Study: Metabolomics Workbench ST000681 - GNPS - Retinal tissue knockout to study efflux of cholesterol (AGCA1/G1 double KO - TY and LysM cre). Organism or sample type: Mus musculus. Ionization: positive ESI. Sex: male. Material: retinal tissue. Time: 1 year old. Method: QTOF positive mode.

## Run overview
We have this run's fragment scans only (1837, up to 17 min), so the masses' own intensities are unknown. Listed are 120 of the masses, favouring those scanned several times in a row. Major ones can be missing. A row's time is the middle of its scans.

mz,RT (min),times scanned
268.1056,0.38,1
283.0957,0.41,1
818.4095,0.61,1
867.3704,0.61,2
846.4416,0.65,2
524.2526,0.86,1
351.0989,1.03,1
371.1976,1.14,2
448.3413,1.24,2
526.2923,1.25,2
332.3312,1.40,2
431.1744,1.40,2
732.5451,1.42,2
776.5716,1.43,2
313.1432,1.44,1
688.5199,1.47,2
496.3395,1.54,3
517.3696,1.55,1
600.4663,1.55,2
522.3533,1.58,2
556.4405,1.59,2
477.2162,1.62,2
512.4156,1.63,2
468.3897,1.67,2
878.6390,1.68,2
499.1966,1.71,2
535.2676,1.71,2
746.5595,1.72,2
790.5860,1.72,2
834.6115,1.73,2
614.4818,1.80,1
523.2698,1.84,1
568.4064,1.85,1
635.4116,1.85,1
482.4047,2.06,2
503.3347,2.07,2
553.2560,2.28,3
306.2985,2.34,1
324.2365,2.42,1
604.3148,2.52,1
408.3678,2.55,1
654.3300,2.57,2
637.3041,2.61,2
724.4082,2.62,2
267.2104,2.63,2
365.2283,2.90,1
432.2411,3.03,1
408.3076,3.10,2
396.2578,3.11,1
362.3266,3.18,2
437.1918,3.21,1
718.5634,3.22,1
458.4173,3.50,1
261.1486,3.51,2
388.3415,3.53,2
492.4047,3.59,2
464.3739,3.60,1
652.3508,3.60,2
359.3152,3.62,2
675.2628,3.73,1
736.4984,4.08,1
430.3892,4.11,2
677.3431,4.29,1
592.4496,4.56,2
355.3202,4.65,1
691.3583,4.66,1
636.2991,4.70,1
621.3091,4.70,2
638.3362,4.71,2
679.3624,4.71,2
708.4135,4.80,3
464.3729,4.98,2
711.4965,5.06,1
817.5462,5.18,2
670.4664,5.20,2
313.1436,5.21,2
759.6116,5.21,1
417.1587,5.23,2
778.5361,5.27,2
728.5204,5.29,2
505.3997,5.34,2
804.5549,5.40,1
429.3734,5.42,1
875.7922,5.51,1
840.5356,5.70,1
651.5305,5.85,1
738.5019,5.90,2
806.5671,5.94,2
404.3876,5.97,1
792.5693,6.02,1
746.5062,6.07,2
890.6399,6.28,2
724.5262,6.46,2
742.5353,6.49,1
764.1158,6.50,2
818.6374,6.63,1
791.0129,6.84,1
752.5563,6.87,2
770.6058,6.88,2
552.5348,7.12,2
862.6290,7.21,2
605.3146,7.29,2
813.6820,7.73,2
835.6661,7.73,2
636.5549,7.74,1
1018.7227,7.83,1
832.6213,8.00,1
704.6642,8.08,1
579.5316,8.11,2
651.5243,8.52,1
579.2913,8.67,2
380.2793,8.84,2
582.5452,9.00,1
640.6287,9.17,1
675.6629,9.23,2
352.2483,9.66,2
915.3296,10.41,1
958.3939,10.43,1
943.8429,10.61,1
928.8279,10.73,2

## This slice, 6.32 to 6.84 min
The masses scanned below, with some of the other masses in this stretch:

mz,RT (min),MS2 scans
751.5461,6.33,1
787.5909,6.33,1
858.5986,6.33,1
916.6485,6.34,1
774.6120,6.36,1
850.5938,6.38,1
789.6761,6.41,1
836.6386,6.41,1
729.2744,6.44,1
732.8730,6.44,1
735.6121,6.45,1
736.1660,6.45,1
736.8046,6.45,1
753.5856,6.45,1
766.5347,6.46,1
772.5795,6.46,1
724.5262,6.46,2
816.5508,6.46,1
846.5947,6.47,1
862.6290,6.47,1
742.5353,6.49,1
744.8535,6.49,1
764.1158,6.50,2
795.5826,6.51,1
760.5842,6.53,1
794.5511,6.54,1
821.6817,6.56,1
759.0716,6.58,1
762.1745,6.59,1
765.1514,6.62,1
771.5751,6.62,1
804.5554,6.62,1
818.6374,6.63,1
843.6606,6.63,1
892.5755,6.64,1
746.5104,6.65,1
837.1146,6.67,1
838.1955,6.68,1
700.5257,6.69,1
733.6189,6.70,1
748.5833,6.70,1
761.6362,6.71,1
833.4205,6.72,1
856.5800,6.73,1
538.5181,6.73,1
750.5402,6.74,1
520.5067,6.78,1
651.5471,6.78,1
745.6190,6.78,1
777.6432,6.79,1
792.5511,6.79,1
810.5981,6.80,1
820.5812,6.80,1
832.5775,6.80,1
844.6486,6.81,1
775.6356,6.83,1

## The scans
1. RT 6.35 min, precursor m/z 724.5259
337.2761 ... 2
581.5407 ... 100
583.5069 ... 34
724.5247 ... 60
Best ion formula, uncertain: C41H75NO7P+.

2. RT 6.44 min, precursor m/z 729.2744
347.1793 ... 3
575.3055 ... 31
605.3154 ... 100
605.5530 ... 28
Candidate ion formulas, none certain: C38H41N4O11+ 0.28. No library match.

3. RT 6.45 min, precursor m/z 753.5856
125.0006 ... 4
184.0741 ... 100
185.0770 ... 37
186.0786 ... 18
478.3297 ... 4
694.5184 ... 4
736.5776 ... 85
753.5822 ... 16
Best ion formula, uncertain: C41H83N2NaO6P+.

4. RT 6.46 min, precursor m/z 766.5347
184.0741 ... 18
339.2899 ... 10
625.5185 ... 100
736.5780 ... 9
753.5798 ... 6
Composition C43H77NO8P+; not identified further.

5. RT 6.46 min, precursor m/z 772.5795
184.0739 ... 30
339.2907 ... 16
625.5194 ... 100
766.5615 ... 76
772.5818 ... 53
C43H83NO8P+; most likely C43H82NO8P as [M+H]+. No structure assigned.
Peaks: 184.0739 C5H15NO4P+ | 339.2907 C21H39O3+ | 772.5818 C43H83NO8P+ (precursor)

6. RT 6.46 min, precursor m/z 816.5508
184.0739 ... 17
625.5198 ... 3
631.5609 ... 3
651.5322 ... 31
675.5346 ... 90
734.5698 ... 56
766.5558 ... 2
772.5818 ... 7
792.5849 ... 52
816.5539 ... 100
Composition C47H79NO8P+; not identified further.

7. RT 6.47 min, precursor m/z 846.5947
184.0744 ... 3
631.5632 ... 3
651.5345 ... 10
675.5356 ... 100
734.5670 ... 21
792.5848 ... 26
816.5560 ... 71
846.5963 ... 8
Best ion formula, uncertain: C49H85NO8P+. A better scan would help confirm this.
Peaks: 816.5560 C47H79NO8P+ (C2H6 lost) | 846.5963 C49H85NO8P+ (precursor)

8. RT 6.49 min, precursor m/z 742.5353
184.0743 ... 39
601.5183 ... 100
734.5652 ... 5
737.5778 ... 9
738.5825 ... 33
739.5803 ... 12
Best ion formula, uncertain: C41H77NO8P+. Class: Glycerophospholipids.
Peaks: 184.0743 C5H15NO4P+ | 601.5183 C39H69O4+

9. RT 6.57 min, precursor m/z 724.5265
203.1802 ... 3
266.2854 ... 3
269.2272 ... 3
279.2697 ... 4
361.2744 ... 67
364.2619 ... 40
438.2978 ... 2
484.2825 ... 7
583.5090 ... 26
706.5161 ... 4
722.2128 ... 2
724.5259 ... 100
Tentatively the lipid PE O-36:5 (C41H74NO7P, [M+H]+).
Peaks: 203.1802 C15H23+ | 266.2854 C18H36N+ | 269.2272 C20H29+ | 279.2697 C19H35O+ | 361.2744 C23H37O3+ | 484.2825 C25H43NO6P+ | 583.5090 C39H67O3+ | 706.5161 C41H73NO6P+ (H2O lost) | 724.5259 C41H75NO7P+ (precursor)

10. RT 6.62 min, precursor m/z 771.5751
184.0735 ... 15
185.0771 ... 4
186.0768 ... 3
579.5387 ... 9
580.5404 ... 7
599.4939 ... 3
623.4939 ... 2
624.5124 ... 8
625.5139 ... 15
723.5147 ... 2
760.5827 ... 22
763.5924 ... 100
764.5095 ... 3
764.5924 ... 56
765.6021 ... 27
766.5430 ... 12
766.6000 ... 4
Best ion formula, uncertain: C41H85KN2O6P+. This ion alone may not settle the call. Some main peaks are unassigned, so the spectrum may be mixed.

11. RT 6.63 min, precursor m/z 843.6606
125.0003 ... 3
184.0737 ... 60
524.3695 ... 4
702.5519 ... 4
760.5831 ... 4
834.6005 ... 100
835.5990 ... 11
Best ion formula, uncertain: C47H92N2O8P+. A better scan would help confirm this. Some main peaks are unassigned, so the spectrum may be mixed.

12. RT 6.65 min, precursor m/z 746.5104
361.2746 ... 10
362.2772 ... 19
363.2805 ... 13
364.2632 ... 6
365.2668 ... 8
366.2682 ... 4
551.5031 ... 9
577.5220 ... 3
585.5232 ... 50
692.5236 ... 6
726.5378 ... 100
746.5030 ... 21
Best ion formula, uncertain: C43H73NO7P+. Some main peaks are unassigned, so the spectrum may be mixed.

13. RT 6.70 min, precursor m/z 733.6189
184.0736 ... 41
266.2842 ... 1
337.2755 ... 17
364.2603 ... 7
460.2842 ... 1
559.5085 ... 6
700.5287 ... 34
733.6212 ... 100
[M+H]+ of SM 36:0;O2, C41H85N2O6P (rule-based lipid annotation). Only the total of carbons and double bonds is known.
Peaks: 184.0736 C5H15NO4P+ | 364.2603 C18H39NO4P+ | 733.6212 C41H86N2O6P+ (precursor)

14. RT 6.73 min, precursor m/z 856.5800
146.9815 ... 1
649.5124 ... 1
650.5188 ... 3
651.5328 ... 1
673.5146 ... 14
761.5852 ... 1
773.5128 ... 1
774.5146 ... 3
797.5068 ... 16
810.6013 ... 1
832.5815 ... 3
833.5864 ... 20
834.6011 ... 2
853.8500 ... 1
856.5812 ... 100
Best ion formula, uncertain: C48H84NNaO8P+. Class: Glycerophospholipids.
Peaks: 650.5188 C42H68NO4+ | 797.5068 C45H75NaO8P+ (C3H9N lost) | 856.5812 C48H84NNaO8P+ (precursor)

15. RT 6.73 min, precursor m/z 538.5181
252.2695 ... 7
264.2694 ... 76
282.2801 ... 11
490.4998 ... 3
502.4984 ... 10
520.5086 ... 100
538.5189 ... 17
ceramide; Cer 18:1;O2/16:0; C34H67NO3; [M+H]+.
Peaks: 252.2695 C17H34N+ | 264.2694 C18H34N+ | 282.2801 C18H36NO+ | 502.4984 C34H64NO+ (2 H2O lost) | 520.5086 C34H66NO2+ (H2O lost) | 538.5189 C34H68NO3+ (precursor)

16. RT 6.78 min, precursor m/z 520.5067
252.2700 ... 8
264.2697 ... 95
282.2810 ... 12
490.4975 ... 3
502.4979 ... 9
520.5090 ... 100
Elutes with scan 15, and together they fit one molecule, C34H67NO3, as [M+H]+ there and [M+H-H2O]+ here. So this ion is probably C34H66NO2+.
Peaks: 252.2700 C17H34N+ | 264.2697 C18H34N+ | 282.2810 C18H36NO+ | 502.4979 C34H64NO+ (H2O lost) | 520.5090 C34H66NO2+ (precursor)

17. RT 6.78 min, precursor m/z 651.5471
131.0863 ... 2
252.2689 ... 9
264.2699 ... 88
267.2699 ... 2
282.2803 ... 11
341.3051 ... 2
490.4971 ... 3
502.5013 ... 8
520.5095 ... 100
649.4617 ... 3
Candidate ion formulas, none certain: C42H71N2O3+ 0.13. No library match.

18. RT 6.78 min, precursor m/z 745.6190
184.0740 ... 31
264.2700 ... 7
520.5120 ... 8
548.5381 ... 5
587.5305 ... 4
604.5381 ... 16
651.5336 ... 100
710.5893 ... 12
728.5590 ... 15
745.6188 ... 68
C42H86N2O6P+; most likely C42H85N2O6P as [M+H]+. No structure assigned.
Peaks: 184.0740 C5H15NO4P+ | 264.2700 C18H34N+ | 520.5120 C34H66NO2+ | 548.5381 C36H70NO2+ | 651.5336 C39H74NO4P+• | 710.5893 C42H81NO5P+ (H2O + NH3 lost) | 745.6188 C42H86N2O6P+ (precursor)

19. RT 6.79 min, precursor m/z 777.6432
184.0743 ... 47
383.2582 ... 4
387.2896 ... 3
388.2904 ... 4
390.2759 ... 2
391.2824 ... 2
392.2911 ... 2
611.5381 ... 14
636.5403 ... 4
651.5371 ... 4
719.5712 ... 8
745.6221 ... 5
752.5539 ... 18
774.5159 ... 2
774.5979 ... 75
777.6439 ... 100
Best ion formula, uncertain: C43H90N2O7P+. A better scan would help confirm this.

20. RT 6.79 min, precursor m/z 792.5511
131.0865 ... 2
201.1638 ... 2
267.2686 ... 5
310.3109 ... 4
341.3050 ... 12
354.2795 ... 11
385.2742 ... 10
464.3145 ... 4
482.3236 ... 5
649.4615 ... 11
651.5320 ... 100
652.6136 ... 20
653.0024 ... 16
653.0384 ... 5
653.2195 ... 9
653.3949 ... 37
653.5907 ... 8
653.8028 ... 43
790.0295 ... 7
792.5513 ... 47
Lipid: PE 40:6 (C45H78NO8P, [M+H]+). Only the total of carbons and double bonds is known.
Peaks: 267.2686 C18H35O+ | 341.3050 C21H41O3+ | 464.3145 C23H47NO6P+ | 482.3236 C23H49NO7P+ | 649.4615 C38H66O6P+ | 653.5907 C44H77O3+ | 792.5513 C45H79NO8P+ (precursor)

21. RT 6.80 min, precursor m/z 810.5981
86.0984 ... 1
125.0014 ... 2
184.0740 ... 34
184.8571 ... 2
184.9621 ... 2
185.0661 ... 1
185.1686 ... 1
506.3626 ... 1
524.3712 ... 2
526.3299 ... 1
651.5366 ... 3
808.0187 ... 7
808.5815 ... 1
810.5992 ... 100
Lipid: PC 38:4 (C46H84NO8P, [M+H]+).
Peaks: 184.0740 C5H15NO4P+ | 524.3712 C26H55NO7P+ | 810.5992 C46H85NO8P+ (precursor)

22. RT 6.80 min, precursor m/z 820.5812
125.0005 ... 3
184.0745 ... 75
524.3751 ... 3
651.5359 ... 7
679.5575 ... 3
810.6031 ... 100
Best ion formula, uncertain: C47H83NO8P+. Some main peaks are unassigned, so the spectrum may be mixed.

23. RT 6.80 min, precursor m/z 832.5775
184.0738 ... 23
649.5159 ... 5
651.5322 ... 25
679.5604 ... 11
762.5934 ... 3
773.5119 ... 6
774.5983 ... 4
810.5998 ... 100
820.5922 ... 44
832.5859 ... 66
Elutes with scan 21, and the two masses fit one molecule, C46H84NO8P, as [M+H]+ there and [M+Na]+ here. So this ion is probably C46H84NNaO8P+.

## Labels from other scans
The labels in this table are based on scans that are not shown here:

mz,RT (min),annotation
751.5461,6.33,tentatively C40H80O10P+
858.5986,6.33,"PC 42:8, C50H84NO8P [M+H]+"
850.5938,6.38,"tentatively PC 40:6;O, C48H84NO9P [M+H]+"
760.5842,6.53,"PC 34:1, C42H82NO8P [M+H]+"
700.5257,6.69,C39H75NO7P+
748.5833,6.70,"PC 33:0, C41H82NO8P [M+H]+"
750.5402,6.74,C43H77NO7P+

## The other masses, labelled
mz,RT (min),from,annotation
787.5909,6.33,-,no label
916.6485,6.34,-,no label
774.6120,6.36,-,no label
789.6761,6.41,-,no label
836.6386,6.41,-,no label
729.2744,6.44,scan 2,no label
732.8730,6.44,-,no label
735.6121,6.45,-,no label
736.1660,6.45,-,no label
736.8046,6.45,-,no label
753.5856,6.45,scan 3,tentatively C41H83N2NaO6P+
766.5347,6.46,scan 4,probably C43H77NO8P+
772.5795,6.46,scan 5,probably C43H82NO8P [M+H]+
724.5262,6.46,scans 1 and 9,"tentatively PE O-36:5, C41H74NO7P [M+H]+"
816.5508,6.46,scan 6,probably C47H79NO8P+
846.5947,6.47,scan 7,tentatively C49H85NO8P+
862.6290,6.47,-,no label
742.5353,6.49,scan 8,tentatively C41H77NO8P+
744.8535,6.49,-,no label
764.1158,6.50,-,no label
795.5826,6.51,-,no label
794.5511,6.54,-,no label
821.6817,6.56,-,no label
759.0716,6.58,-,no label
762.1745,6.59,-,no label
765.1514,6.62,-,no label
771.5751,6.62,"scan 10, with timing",probably [M+K]+ of the molecule that gives 733.6189 (SM 36:0;O2)
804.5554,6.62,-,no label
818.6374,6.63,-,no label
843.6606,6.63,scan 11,tentatively C47H92N2O8P+ (the spectrum may be mixed)
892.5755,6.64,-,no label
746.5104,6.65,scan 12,tentatively C43H73NO7P+ (the spectrum may be mixed)
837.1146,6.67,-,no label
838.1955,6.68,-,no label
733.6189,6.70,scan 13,"SM 36:0;O2, C41H85N2O6P [M+H]+"
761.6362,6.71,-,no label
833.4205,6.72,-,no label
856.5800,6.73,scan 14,tentatively C48H84NNaO8P+
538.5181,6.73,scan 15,"Cer 18:1;O2/16:0, C34H67NO3 [M+H]+"
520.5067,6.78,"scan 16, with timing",probably [M+H-H2O]+ of the molecule that gives 538.5181 (Cer 18:1;O2/16:0)
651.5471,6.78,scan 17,no label
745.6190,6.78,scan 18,probably C42H85N2O6P [M+H]+
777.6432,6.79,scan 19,tentatively C43H90N2O7P+
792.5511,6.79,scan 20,"PE 40:6, C45H78NO8P [M+H]+"
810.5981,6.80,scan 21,"PC 38:4, C46H84NO8P [M+H]+"
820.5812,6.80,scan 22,tentatively C47H83NO8P+ (the spectrum may be mixed)
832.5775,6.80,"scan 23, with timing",probably [M+Na]+ of the molecule that gives 810.5981 (PC 38:4)
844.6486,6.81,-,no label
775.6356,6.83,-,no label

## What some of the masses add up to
- At 6.70 min, 2 masses probably come from one molecule, SM 36:0;O2 (C41H85N2O6P): 733.6189 [M+H]+ and 771.5751 [M+K]+.
- At 6.73 min, 2 masses probably come from one molecule, Cer 18:1;O2/16:0 (C34H67NO3): 538.5181 [M+H]+ and 520.5067 [M+H-H2O]+.
- At 6.80 min, 2 masses probably come from one molecule, PC 38:4 (C46H84NO8P): 810.5981 [M+H]+ and 832.5775 [M+Na]+.